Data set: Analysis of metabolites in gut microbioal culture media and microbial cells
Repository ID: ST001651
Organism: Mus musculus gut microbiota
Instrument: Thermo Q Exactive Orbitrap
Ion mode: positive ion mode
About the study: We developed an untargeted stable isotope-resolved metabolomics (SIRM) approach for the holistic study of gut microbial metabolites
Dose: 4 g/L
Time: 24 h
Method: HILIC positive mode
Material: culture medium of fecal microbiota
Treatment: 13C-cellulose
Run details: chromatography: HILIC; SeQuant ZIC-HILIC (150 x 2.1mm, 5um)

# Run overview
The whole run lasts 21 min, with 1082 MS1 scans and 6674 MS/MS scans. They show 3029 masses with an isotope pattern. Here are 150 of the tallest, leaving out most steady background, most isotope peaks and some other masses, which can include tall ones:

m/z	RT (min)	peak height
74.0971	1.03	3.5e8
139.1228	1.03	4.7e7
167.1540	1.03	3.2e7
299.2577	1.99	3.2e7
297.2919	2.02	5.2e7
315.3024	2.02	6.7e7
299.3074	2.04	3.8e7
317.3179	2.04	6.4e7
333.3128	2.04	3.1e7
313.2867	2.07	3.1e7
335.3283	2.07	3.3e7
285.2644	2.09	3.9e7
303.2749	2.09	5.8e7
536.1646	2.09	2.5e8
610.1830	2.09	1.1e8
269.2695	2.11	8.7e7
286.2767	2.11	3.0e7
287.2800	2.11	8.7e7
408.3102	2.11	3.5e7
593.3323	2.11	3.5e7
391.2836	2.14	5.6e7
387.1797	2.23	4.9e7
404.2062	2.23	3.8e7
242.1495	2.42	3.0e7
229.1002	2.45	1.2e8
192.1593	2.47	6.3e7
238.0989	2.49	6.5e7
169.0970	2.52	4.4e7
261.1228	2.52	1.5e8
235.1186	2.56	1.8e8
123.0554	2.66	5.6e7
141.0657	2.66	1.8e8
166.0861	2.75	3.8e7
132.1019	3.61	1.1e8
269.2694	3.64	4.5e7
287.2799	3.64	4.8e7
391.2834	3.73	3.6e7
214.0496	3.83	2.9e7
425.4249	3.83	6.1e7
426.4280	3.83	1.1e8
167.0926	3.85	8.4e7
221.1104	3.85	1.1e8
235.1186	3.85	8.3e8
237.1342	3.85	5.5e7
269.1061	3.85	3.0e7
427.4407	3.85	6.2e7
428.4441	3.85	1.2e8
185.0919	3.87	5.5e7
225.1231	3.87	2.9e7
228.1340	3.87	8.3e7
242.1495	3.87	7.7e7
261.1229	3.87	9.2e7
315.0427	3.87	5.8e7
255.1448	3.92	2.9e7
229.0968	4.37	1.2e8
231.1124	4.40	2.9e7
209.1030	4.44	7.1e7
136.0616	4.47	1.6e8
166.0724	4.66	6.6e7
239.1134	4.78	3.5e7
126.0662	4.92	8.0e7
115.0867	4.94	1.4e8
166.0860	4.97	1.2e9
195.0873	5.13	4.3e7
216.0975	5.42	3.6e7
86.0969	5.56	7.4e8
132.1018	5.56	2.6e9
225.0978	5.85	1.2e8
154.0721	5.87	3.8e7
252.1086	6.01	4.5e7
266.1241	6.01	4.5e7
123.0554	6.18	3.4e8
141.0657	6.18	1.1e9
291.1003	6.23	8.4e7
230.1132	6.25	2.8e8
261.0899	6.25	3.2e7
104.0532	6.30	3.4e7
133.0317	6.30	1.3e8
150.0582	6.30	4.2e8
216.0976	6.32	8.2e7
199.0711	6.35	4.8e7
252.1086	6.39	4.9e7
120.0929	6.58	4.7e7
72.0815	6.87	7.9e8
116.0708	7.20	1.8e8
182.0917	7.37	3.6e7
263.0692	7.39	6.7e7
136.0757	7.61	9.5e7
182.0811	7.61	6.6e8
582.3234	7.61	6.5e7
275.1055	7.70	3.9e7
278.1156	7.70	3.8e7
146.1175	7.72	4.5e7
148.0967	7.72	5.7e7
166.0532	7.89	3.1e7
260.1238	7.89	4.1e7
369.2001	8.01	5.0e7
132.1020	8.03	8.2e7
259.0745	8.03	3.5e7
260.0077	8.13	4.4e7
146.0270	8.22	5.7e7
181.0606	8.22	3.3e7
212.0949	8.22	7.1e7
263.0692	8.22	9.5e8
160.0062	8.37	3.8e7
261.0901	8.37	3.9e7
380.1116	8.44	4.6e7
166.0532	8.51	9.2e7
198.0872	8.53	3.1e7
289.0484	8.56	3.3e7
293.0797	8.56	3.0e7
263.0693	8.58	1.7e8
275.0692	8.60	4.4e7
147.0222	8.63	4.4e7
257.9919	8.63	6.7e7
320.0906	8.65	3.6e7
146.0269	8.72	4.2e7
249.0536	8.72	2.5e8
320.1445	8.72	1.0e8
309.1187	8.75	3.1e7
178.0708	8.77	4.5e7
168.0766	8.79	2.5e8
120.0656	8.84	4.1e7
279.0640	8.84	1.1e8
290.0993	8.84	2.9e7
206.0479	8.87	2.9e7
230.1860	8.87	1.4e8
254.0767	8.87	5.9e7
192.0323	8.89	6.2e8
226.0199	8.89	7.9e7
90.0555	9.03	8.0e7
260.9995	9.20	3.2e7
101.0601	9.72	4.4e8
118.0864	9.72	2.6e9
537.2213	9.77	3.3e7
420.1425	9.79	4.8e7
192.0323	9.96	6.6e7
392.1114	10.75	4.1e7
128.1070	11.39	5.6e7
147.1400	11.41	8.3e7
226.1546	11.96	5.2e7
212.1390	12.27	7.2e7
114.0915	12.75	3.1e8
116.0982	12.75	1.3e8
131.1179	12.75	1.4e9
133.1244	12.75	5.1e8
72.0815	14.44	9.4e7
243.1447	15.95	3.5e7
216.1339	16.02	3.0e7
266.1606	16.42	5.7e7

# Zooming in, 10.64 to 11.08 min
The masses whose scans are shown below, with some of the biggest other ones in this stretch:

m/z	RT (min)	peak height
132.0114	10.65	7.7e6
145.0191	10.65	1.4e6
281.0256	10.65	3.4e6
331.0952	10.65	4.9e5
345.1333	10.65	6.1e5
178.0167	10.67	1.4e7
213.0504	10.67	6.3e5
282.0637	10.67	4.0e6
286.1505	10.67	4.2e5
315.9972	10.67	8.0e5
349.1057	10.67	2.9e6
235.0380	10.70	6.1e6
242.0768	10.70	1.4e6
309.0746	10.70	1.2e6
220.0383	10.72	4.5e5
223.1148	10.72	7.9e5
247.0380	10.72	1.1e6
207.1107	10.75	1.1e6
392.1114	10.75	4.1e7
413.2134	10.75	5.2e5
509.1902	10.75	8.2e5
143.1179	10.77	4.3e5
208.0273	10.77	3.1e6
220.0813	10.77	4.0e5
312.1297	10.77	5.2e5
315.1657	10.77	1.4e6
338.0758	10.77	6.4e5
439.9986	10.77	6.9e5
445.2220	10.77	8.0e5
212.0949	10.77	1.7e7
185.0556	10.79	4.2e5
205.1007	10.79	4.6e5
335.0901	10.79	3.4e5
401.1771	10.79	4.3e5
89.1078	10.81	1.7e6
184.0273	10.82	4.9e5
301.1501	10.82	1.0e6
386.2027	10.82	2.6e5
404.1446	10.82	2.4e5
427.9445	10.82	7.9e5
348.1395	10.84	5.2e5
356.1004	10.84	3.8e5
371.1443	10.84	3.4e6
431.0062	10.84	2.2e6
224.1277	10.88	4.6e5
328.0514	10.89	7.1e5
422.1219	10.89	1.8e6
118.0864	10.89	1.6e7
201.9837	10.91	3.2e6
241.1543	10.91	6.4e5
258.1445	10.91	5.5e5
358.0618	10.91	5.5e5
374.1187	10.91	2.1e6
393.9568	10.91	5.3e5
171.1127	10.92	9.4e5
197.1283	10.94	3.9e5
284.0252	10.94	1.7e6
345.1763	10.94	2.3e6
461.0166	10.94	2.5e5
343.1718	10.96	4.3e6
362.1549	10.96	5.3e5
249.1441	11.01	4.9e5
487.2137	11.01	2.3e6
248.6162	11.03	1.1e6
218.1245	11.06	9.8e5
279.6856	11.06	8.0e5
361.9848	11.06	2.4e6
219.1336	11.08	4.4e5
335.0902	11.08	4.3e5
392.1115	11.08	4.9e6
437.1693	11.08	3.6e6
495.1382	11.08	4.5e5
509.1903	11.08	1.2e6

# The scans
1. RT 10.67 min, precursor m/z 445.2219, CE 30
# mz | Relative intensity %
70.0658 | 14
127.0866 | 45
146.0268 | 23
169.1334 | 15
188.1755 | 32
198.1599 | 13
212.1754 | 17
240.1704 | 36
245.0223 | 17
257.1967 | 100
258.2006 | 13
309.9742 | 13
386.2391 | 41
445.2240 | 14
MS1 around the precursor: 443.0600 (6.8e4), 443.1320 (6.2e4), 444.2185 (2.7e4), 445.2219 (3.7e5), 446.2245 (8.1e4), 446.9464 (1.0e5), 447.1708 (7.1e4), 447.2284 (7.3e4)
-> Fragments with one fitting formula: 70.0658 C4H8N+.

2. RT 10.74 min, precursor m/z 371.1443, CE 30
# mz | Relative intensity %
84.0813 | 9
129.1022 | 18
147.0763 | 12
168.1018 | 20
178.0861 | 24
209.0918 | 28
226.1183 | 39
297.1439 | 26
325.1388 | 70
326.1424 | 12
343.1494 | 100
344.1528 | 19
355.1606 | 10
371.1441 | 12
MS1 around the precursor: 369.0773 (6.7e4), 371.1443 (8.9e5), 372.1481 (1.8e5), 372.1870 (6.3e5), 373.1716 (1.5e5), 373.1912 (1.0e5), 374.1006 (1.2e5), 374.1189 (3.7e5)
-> Neutral losses: CO to 343.1494, CH2O2 to 325.1388, C2H2O3 to 297.1439, C6H10O5 to 209.0918. Fragments with one fitting formula: 147.0763 C5H11N2O3+, 84.0813 C5H10N+.

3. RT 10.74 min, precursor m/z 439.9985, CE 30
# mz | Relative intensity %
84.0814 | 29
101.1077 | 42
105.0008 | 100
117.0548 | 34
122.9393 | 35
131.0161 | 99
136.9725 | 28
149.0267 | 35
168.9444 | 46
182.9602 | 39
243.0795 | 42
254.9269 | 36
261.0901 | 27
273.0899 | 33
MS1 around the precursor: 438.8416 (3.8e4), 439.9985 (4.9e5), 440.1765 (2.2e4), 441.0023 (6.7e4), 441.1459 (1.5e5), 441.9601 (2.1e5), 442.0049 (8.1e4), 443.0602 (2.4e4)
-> Fragments with one fitting formula: 117.0548 C5H9O3+, 101.1077 C5H13N2+, 84.0814 C5H10N+. Often a marker: 84.0814 (lysine or pipecolate immonium); isomers are possible.

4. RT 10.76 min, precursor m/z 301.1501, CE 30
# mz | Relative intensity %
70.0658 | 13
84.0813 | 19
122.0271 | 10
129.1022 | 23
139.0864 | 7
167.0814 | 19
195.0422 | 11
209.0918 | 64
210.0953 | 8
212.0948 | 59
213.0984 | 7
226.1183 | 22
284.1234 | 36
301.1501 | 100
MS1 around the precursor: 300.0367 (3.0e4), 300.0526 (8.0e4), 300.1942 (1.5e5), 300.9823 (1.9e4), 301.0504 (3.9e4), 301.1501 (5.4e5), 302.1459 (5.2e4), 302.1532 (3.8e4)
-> Tentative composition C12H21N4O5+.
Fragment ions: 301.1501 precursor | 284.1234 C12H18N3O5+ | 226.1183 C10H16N3O3+ | 209.0918 C10H13N2O3+ | 167.0814 C8H11N2O2+ | 139.0864 C7H11N2O+ | 129.1022 C6H13N2O+ | 84.0813 C5H10N+ | 70.0658 C4H8N+

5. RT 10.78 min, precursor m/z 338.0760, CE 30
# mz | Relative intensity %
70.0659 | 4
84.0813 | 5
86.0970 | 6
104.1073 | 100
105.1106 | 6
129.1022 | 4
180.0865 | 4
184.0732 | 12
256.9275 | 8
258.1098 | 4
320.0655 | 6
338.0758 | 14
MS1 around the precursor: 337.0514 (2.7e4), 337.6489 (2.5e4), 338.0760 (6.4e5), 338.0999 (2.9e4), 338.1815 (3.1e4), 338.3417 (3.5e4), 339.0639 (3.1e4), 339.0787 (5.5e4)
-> Fragments with one fitting formula: 104.1073 C5H14NO+, 86.0970 C5H12N+, 84.0813 C5H10N+. Often a marker: 104.1073 (choline); isomers are possible. Candidate ion formulas, none certain: C10H17N3O8P+, score 0.19.

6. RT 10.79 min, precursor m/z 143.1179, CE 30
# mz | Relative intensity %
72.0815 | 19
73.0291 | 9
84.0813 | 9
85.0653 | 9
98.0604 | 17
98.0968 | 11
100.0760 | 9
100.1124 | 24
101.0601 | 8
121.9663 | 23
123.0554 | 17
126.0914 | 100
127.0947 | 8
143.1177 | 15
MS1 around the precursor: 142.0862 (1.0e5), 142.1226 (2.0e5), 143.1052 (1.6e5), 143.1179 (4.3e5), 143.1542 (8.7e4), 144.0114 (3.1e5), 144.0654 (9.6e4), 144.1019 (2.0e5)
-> C7H15N2O+; most likely C7H14N2O as [M+H]+. No structure assigned. The spectrum may be mixed.
Fragment ions: 143.1177 precursor | 126.0914 C7H12NO+ | 100.1124 C6H14N+ | 100.0760 C5H10NO+ | 98.0968 C6H12N+ | 98.0604 C5H8NO+ | 85.0653 C5H9O+ | 84.0813 C5H10N+ | 72.0815 C4H10N+

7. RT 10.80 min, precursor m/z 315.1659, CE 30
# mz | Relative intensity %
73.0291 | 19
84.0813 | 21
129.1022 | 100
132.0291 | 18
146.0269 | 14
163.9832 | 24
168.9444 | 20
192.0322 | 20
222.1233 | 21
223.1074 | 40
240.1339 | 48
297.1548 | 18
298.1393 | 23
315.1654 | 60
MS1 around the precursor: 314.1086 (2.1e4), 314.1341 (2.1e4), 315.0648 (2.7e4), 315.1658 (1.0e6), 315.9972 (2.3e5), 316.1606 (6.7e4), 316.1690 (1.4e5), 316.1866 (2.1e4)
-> The ion is C13H23N4O5+.
Fragment ions: 315.1654 precursor | 298.1393 C13H20N3O5+ | 297.1548 C13H21N4O4+ | 240.1339 C11H18N3O3+ | 223.1074 C11H15N2O3+ | 222.1233 C11H16N3O2+ | 132.0291 C4H6NO4+ | 129.1022 C6H13N2O+ | 84.0813 C5H10N+ | 73.0291 C3H5O2+

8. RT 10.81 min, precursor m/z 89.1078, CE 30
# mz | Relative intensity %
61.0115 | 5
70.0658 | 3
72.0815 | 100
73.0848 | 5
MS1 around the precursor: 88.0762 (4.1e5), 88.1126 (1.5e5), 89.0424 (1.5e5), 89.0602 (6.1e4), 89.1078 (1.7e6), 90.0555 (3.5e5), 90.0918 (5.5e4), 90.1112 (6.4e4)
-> C4H13N2+; most likely C4H12N2 as [M+H]+. No structure assigned. Class: Organonitrogen compounds.
Fragment ions: 72.0815 C4H10N+
Ranked candidates for C4H12N2 [M+H]+: Putrescine, NCCCCN (0.08) | 1,1-Dimethylethylenediamine, CN(C)CCN (0.05) | N-Ethylethylenediamine, CCNCCN (0.03) | none of these (0.84)

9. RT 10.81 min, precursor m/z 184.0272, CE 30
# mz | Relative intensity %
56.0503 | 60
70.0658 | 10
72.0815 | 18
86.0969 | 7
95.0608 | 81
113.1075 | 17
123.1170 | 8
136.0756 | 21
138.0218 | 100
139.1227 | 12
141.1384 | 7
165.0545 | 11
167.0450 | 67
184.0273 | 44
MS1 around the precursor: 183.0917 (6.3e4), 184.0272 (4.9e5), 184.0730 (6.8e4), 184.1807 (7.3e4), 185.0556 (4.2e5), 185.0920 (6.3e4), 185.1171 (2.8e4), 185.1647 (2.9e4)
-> C4H10NO5S+; most likely C4H9NO5S as [M+H]+. No structure assigned.

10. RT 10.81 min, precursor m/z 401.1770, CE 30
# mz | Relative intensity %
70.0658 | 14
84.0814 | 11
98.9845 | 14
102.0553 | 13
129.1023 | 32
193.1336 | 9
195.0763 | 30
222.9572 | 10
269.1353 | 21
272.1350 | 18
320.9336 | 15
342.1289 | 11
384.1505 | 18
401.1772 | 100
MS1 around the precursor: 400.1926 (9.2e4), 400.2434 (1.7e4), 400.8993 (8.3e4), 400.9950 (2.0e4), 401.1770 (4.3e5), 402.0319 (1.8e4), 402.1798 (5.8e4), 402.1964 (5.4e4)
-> Neutral losses: NH3 to 384.1505, C5H7NO3 to 272.1350, C5H8O4 to 269.1353. Fragments with one fitting formula: 102.0553 C4H8NO2+, 84.0814 C5H10N+, 70.0658 C4H8N+. Often a marker: 84.0814 (lysine or pipecolate immonium), 70.0658 (proline immonium); isomers are possible.

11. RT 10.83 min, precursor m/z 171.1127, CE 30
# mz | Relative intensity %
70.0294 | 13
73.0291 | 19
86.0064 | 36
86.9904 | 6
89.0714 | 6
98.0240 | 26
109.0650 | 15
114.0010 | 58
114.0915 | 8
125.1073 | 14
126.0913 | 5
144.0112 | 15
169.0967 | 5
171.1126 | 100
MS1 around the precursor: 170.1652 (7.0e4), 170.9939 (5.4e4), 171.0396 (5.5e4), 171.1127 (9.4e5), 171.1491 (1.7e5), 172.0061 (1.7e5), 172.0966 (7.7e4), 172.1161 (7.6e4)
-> C8H15N2O2+; most likely C8H14N2O2 as [M+H]+. No structure assigned.

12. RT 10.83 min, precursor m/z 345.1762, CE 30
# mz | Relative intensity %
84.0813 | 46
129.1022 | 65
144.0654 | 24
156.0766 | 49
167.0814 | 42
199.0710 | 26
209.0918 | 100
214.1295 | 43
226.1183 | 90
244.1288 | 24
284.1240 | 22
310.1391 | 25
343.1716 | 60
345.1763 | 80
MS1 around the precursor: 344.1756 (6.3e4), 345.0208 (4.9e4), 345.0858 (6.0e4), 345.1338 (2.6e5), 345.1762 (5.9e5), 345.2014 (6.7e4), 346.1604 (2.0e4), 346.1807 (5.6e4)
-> C14H25N4O6+; most likely C14H24N4O6 as [M+H]+. No structure assigned.
Fragment ions: 345.1763 precursor | 310.1391 C14H20N3O5+ | 284.1240 C12H18N3O5+ | 244.1288 C10H18N3O4+ | 226.1183 C10H16N3O3+ | 209.0918 C10H13N2O3+ | 199.0710 C8H11N2O4+ | 167.0814 C8H11N2O2+ | 156.0766 C6H10N3O2+ | 144.0654 C6H10NO3+ | 129.1022 C6H13N2O+ | 84.0813 C5H10N+

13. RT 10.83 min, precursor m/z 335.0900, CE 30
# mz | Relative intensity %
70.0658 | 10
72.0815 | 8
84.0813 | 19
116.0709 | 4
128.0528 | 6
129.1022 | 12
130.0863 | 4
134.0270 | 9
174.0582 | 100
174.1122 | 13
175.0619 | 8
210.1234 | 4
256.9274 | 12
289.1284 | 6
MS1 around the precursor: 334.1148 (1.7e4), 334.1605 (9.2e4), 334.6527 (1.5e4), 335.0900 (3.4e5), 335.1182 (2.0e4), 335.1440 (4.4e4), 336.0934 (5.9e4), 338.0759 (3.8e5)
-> Fragments with one fitting formula: 84.0813 C5H10N+, 72.0815 C4H10N+, 70.0658 C4H8N+. Often a marker: 84.0813 (lysine or pipecolate immonium); isomers are possible. Candidate ion formulas, none certain: C12H19N2O7S+, score 0.22.

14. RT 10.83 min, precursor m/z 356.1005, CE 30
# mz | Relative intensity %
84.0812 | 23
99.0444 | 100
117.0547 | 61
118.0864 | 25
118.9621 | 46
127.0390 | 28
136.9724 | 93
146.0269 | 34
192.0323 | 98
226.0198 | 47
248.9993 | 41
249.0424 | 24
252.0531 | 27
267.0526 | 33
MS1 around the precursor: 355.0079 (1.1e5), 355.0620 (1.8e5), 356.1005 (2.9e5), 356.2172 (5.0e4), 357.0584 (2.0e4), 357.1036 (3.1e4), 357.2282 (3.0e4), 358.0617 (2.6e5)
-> Candidate ion formulas, none certain: C12H22NO9S+, score 0.66. Under C12H22NO9S+: assigned ions: 267.0526 C9H15O7S+, 252.0531 C8H14NO6S+, 249.0424 C9H13O6S+, 226.0198 C5H8NO9+, 192.0323 C6H10NO4S+, 146.0269 C5H8NO2S+, 127.0390 C6H7O3+, 118.0864 C5H12NO2+, 117.0547 C5H9O3+, 99.0444 C5H7O2+, 84.0812 C5H10N+.

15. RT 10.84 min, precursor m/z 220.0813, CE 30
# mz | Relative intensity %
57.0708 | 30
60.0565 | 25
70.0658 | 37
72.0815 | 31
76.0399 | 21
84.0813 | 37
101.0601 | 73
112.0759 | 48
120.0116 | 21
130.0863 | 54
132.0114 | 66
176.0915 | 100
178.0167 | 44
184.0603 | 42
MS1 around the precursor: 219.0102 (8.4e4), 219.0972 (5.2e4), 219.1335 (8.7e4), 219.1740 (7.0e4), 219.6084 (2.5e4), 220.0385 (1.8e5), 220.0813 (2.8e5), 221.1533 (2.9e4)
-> Tentative composition C8H14NO6+.
Fragment ions: 184.0603 C8H10NO4+ | 176.0915 C7H14NO4+ | 130.0863 C6H12NO2+ | 112.0759 C6H10NO+ | 101.0601 C5H9O2+ | 84.0813 C5H10N+ | 76.0399 C2H6NO2+ | 72.0815 C4H10N+ | 70.0658 C4H8N+ | 57.0708 C4H9+
Ranked candidates for C8H13NO6 [M+H]+: CC(=O)NC1C(=O)OC(CO)C(O)C1O (0.18) | none of these (0.82)

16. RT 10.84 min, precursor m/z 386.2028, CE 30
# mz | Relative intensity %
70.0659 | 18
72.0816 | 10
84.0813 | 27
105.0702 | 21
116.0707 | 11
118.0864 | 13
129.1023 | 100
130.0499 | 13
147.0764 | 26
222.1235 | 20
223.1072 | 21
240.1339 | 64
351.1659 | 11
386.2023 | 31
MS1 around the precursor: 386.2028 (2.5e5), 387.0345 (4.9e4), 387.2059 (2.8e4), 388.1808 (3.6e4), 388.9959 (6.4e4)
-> C16H28N5O6+; most likely C16H27N5O6 as [M+H]+. No structure assigned. Class: Polypeptides.
Fragment ions: 386.2023 precursor | 351.1659 C16H23N4O5+ | 240.1339 C11H18N3O3+ | 223.1072 C11H15N2O3+ | 222.1235 C11H16N3O2+ | 147.0764 C5H11N2O3+ | 130.0499 C5H8NO3+ | 129.1023 C6H13N2O+ | 118.0864 C5H12NO2+ | 116.0707 C5H10NO2+ | 105.0702 C8H9+ | 84.0813 C5H10N+ | 72.0816 C4H10N+ | 70.0659 C4H8N+
Ranked candidates: NCCCCC(NC(=O)C1CCC(=O)N1)C(=O)NC(CCC(N)=O)C(=O)O as [M+H]+ (in silico) (0.19) | Glu-Lys-Gln, NCCCCC(NC(=O)C(N)CCC(=O)O)C(=O)NC(CCC(N)=O)C(=O)O as [M+H-H2O]+ (0.04) | none of these (0.77)

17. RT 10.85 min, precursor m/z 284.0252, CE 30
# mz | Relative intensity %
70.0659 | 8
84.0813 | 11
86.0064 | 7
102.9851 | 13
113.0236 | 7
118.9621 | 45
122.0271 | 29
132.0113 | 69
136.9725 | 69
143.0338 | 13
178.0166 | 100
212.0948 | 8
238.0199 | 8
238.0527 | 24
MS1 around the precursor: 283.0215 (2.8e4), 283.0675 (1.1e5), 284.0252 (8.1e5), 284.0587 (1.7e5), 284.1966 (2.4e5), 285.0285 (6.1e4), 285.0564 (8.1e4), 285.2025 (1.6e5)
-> C8H14NO6S2+; most likely C8H13NO6S2 as [M+H]+. No structure assigned. Class: Carboxylic acids and derivatives.
Fragment ions: 238.0199 C7H12NO4S2+ | 178.0166 C5H8NO4S+ | 143.0338 C6H7O4+ | 136.9725 C3H5O2S2+ | 132.0113 C4H6NO2S+ | 122.0271 C3H8NO2S+ | 118.9621 C3H3OS2+ | 113.0236 C5H5O3+ | 102.9851 C3H3O2S+ | 86.0064 C3H4NS+ | 84.0813 C5H10N+ | 70.0659 C4H8N+
Ranked candidates for C8H13NO6S2 [M+H]+: O=C(O)CCSSCC(NCC(=O)O)C(=O)O (in silico) (0.16) | none of these (0.84)

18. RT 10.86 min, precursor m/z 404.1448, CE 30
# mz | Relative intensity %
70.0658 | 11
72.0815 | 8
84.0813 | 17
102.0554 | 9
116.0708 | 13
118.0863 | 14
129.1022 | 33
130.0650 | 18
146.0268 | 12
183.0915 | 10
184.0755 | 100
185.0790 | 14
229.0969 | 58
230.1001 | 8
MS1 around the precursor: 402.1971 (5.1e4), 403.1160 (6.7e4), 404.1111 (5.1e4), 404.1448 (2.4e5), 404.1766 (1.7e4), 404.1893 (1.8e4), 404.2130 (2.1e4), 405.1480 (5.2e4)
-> Candidate ion formulas, none certain: C19H22N3O7+, score 0.73. The first would be C19H21N3O7 as [M+H]+. Under C19H22N3O7+: assigned product ions: 229.0969 C13H13N2O2+, 184.0755 C12H10NO+, 183.0915 C12H11N2+, 130.0650 C9H8N+, 129.1022 C6H13N2O+, 118.0863 C5H12NO2+, 116.0708 C5H10NO2+, 102.0554 C4H8NO2+, 84.0813 C5H10N+, 72.0815 C4H10N+, 70.0658 C4H8N+.

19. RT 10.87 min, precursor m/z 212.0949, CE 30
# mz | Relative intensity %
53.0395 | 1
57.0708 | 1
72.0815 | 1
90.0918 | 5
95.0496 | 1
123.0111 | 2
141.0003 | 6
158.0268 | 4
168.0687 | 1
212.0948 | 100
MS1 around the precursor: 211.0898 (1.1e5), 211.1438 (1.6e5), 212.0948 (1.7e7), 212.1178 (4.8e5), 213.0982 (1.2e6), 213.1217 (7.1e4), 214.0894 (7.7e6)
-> Tentative composition C7H18NO4S+.

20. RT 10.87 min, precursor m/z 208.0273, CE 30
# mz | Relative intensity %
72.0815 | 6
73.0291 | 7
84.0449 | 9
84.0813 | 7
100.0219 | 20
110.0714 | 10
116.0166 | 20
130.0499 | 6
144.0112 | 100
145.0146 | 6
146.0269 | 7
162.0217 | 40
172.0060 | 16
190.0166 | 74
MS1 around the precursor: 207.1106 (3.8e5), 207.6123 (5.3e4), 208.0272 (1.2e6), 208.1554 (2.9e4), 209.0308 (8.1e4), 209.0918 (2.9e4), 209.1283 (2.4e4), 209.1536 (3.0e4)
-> The ion is C6H10NO5S+. Class: Carboxylic acids and derivatives.
Fragment ions: 190.0166 C6H8NO4S+ | 172.0060 C6H6NO3S+ | 162.0217 C5H8NO3S+ | 146.0269 C5H8NO2S+ | 144.0112 C5H6NO2S+ | 130.0499 C5H8NO3+ | 116.0166 C4H6NOS+ | 100.0219 C4H6NS+ | 84.0813 C5H10N+ | 84.0449 C4H6NO+ | 73.0291 C3H5O2+ | 72.0815 C4H10N+

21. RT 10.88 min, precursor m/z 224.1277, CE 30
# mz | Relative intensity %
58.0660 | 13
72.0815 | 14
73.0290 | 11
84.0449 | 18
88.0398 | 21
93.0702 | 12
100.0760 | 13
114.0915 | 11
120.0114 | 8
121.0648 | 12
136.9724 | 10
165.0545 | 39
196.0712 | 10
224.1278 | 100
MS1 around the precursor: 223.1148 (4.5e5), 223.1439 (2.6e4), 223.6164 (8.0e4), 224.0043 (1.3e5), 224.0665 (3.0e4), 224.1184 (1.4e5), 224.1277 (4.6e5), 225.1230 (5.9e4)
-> Tentative composition C12H18NO3+.
Fragment ions: 224.1278 precursor | 165.0545 C9H9O3+ | 121.0648 C8H9O+ | 114.0915 C6H12NO+ | 100.0760 C5H10NO+ | 93.0702 C7H9+ | 88.0398 C3H6NO2+ | 84.0449 C4H6NO+ | 73.0290 C3H5O2+ | 72.0815 C4H10N+ | 58.0660 C3H8N+

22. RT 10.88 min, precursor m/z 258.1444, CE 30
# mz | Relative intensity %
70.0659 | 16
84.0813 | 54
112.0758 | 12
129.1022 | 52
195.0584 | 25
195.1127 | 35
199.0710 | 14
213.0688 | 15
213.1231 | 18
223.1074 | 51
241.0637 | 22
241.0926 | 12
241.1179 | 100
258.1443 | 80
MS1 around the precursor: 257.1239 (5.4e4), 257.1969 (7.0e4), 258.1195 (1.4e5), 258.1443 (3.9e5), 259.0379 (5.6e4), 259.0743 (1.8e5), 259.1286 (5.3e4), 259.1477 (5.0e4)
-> Tentative composition C11H20N3O4+. This ion alone may not settle the call.
Fragment ions: 258.1443 precursor | 241.1179 C11H17N2O4+ | 223.1074 C11H15N2O3+ | 213.1231 C10H17N2O3+ | 199.0710 C8H11N2O4+ | 195.1127 C10H15N2O2+ | 129.1022 C6H13N2O+ | 112.0758 C6H10NO+ | 84.0813 C5H10N+ | 70.0659 C4H8N+

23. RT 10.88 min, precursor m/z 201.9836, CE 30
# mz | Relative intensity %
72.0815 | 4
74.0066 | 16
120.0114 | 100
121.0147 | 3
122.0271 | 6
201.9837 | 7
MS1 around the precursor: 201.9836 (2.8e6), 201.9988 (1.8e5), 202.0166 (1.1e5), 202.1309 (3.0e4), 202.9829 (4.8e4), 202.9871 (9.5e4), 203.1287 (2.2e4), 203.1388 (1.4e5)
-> [M+H]+, C3H7NO5S2, C(=O)(O)C(N)CSS(=O)(=O)O, Cysteine-S-sulfate [level 2]. Class: Organic acids and derivatives / Carboxylic acids and derivatives.
Fragment ions: 201.9837 precursor | 122.0271 C3H8NO2S+ | 120.0114 C3H6NO2S+ | 74.0066 C2H4NS+

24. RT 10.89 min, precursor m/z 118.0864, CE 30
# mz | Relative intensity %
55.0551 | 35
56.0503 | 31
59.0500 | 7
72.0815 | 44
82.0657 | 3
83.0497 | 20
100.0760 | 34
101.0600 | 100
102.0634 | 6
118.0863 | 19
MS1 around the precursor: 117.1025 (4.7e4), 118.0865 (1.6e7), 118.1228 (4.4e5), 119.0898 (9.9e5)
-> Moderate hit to 5-aminopentanoate, NCCCCC(=O)O; C5H11NO2 as [M+H]+. The formula is firmer than the structure. The isomer 3-Amino-2,2-dimethylpropanoic acid (CC(C)(CN)C(=O)O) fits about as well. Class: Organic acids and derivatives / Carboxylic acids and derivatives.
Fragment ions: 118.0863 precursor | 101.0600 C5H9O2+ | 100.0760 C5H10NO+ | 83.0497 C5H7O+ | 82.0657 C5H8N+ | 72.0815 C4H10N+ | 59.0500 C3H7O+ | 56.0503 C3H6N+ | 55.0551 C4H7+

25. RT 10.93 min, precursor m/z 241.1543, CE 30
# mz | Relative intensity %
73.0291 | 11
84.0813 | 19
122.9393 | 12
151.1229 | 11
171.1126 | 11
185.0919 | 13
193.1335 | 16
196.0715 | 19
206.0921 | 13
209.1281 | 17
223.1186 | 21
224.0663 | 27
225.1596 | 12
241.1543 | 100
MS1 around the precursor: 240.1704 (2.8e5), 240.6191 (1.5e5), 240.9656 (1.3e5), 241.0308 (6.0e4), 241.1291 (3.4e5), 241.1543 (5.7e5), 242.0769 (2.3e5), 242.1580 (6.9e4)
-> Tentative composition C12H21N2O3+. The spectrum may be mixed.

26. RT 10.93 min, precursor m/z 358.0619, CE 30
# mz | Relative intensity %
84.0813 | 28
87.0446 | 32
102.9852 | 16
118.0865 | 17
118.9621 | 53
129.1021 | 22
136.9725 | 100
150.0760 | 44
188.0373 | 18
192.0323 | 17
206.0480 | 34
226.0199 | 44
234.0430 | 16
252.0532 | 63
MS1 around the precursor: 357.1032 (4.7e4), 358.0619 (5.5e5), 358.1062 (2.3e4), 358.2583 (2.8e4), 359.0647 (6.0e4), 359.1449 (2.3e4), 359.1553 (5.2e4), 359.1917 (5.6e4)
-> Neutral losses: C5H8O4 to 226.0199. Candidate ion formulas, none certain: C11H20NO8S2+, score 0.55. The first would be C11H19NO8S2 as [M+H]+. Under C11H20NO8S2+: peaks explained: 252.0532 C8H14NO6S+, 234.0430 C8H12NO5S+, 226.0199 C6H12NO4S2+, 206.0480 C7H12NO4S+, 192.0323 C6H10NO4S+, 188.0373 C7H10NO3S+, 150.0760 C5H12NO4+, 118.9621 C3H3OS2+, 118.0865 C5H12NO2+, 102.9852 C3H3O2S+, 87.0446 C4H7O2+, 84.0813 C5H10N+.

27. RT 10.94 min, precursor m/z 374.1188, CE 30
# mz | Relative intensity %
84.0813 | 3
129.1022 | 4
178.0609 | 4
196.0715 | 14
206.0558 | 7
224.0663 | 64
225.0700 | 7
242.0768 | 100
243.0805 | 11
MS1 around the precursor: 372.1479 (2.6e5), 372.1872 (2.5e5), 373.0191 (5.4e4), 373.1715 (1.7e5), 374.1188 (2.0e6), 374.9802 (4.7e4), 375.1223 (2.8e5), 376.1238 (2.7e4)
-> C14H20N3O9+; most likely C14H19N3O9 as [M+H]+. No structure assigned.
Fragment ions: 242.0768 C9H12N3O5+ | 224.0663 C9H10N3O4+ | 206.0558 C9H8N3O3+ | 196.0715 C8H10N3O3+ | 129.1022 C6H13N2O+
Ranked candidates for C14H19N3O9 [M+H]+: O=C(O)CCC(Nc1ccn(C2OC(CO)C(O)C2O)c(=O)n1)C(=O)O (in silico) (0.18) | none of these (0.82)

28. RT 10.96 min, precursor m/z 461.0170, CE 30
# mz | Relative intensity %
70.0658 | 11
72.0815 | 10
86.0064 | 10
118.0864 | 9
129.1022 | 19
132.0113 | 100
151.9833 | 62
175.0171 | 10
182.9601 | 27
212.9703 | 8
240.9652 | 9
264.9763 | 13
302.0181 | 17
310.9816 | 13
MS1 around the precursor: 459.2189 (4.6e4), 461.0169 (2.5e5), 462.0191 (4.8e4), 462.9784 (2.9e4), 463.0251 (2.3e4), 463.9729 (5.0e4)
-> Fragments with one fitting formula: 118.0864 C5H12NO2+, 72.0815 C4H10N+, 70.0658 C4H8N+.

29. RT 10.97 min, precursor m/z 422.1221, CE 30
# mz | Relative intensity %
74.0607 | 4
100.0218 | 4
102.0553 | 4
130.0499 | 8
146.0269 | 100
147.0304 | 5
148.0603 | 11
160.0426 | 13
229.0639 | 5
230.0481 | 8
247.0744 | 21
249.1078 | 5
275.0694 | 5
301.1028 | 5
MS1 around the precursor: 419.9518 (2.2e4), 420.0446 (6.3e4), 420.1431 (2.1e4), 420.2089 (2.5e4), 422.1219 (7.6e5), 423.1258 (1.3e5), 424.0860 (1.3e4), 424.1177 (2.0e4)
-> Candidate ion formulas, none certain: C15H24N3O9S+, score 0.54. The first would be C15H23N3O9S as [M+H]+. Under C15H24N3O9S+: assigned ions: 301.1028 C12H17N2O7+, 275.0694 C10H15N2O5S+, 249.1078 C9H17N2O6+, 247.0744 C9H15N2O4S+, 230.0481 C9H12NO4S+, 229.0639 C9H13N2O3S+, 160.0426 C6H10NO2S+, 148.0603 C5H10NO4+, 146.0269 C5H8NO2S+, 130.0499 C5H8NO3+, 102.0553 C4H8NO2+, 100.0218 C4H6NS+, 74.0607 C3H8NO+.

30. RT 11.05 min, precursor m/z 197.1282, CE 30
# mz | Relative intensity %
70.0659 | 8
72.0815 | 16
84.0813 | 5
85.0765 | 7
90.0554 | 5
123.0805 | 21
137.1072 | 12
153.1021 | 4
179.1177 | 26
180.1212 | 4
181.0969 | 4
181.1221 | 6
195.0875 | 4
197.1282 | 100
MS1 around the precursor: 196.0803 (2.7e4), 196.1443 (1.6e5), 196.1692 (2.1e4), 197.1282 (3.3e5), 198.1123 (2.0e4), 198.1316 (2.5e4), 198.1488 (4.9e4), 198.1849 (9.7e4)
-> C10H17N2O2+; most likely C10H16N2O2 as [M+H]+. No structure assigned.
Fragment ions: 197.1282 precursor | 181.0969 C9H13N2O2+ | 179.1177 C10H15N2O+ | 153.1021 C8H13N2O+ | 137.1072 C8H13N2+ | 123.0805 C8H11O+ | 90.0554 C3H8NO2+ | 85.0765 C4H9N2+ | 84.0813 C5H10N+ | 72.0815 C4H10N+ | 70.0659 C4H8N+

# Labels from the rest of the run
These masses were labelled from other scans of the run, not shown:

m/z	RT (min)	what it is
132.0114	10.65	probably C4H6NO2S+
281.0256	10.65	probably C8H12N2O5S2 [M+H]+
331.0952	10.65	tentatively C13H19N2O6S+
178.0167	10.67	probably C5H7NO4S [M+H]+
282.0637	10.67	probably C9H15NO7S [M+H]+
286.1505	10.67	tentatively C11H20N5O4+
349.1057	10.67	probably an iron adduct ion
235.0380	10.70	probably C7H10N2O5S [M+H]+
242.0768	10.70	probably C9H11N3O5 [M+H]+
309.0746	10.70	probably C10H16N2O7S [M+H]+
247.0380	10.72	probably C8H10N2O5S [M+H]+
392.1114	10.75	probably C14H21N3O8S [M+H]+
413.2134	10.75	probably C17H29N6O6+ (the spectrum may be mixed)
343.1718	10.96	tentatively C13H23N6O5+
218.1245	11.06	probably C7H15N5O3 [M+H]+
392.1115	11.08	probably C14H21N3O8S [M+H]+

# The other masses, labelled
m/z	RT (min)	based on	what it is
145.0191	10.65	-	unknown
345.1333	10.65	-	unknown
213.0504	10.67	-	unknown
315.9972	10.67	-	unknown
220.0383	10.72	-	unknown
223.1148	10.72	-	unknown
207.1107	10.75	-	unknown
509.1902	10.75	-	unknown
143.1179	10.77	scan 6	probably C7H14N2O [M+H]+ (the spectrum may be mixed)
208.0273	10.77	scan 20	C6H10NO5S+
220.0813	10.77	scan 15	tentatively C8H14NO6+
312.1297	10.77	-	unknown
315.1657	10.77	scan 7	C13H23N4O5+
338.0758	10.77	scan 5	unknown
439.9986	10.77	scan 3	unknown
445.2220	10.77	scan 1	unknown
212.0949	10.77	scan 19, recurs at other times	tentatively C7H18NO4S+ (perhaps background, or a peak's tail)
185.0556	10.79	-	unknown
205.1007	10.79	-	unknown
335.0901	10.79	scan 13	unknown
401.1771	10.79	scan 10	unknown
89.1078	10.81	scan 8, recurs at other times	probably C4H12N2 [M+H]+ (perhaps background, or a peak's tail)
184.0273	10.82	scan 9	probably C4H9NO5S [M+H]+
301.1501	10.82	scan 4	tentatively C12H21N4O5+
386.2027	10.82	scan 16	probably C16H27N5O6 [M+H]+
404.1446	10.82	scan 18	unknown
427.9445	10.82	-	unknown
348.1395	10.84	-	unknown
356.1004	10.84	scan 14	unknown
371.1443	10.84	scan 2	unknown
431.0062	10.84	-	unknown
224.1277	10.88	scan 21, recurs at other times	tentatively C12H18NO3+ (perhaps background, or a peak's tail)
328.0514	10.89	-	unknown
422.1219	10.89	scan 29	unknown
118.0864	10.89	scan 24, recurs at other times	tentatively 5-aminopentanoate or an isomer, C5H11NO2 [M+H]+ (perhaps background, or a peak's tail)
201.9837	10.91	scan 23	putatively Cysteine-S-sulfate, C3H7NO5S2 [M+H]+
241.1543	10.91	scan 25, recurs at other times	tentatively C12H21N2O3+ (the spectrum may be mixed) (perhaps background, or a peak's tail)
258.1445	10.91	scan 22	tentatively C11H20N3O4+
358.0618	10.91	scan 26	unknown
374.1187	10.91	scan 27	probably C14H19N3O9 [M+H]+
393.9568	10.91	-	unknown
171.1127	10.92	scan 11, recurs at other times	probably C8H14N2O2 [M+H]+ (perhaps background, or a peak's tail)
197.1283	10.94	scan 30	probably C10H16N2O2 [M+H]+
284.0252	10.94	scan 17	probably C8H13NO6S2 [M+H]+
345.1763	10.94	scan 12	probably C14H24N4O6 [M+H]+
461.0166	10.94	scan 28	unknown
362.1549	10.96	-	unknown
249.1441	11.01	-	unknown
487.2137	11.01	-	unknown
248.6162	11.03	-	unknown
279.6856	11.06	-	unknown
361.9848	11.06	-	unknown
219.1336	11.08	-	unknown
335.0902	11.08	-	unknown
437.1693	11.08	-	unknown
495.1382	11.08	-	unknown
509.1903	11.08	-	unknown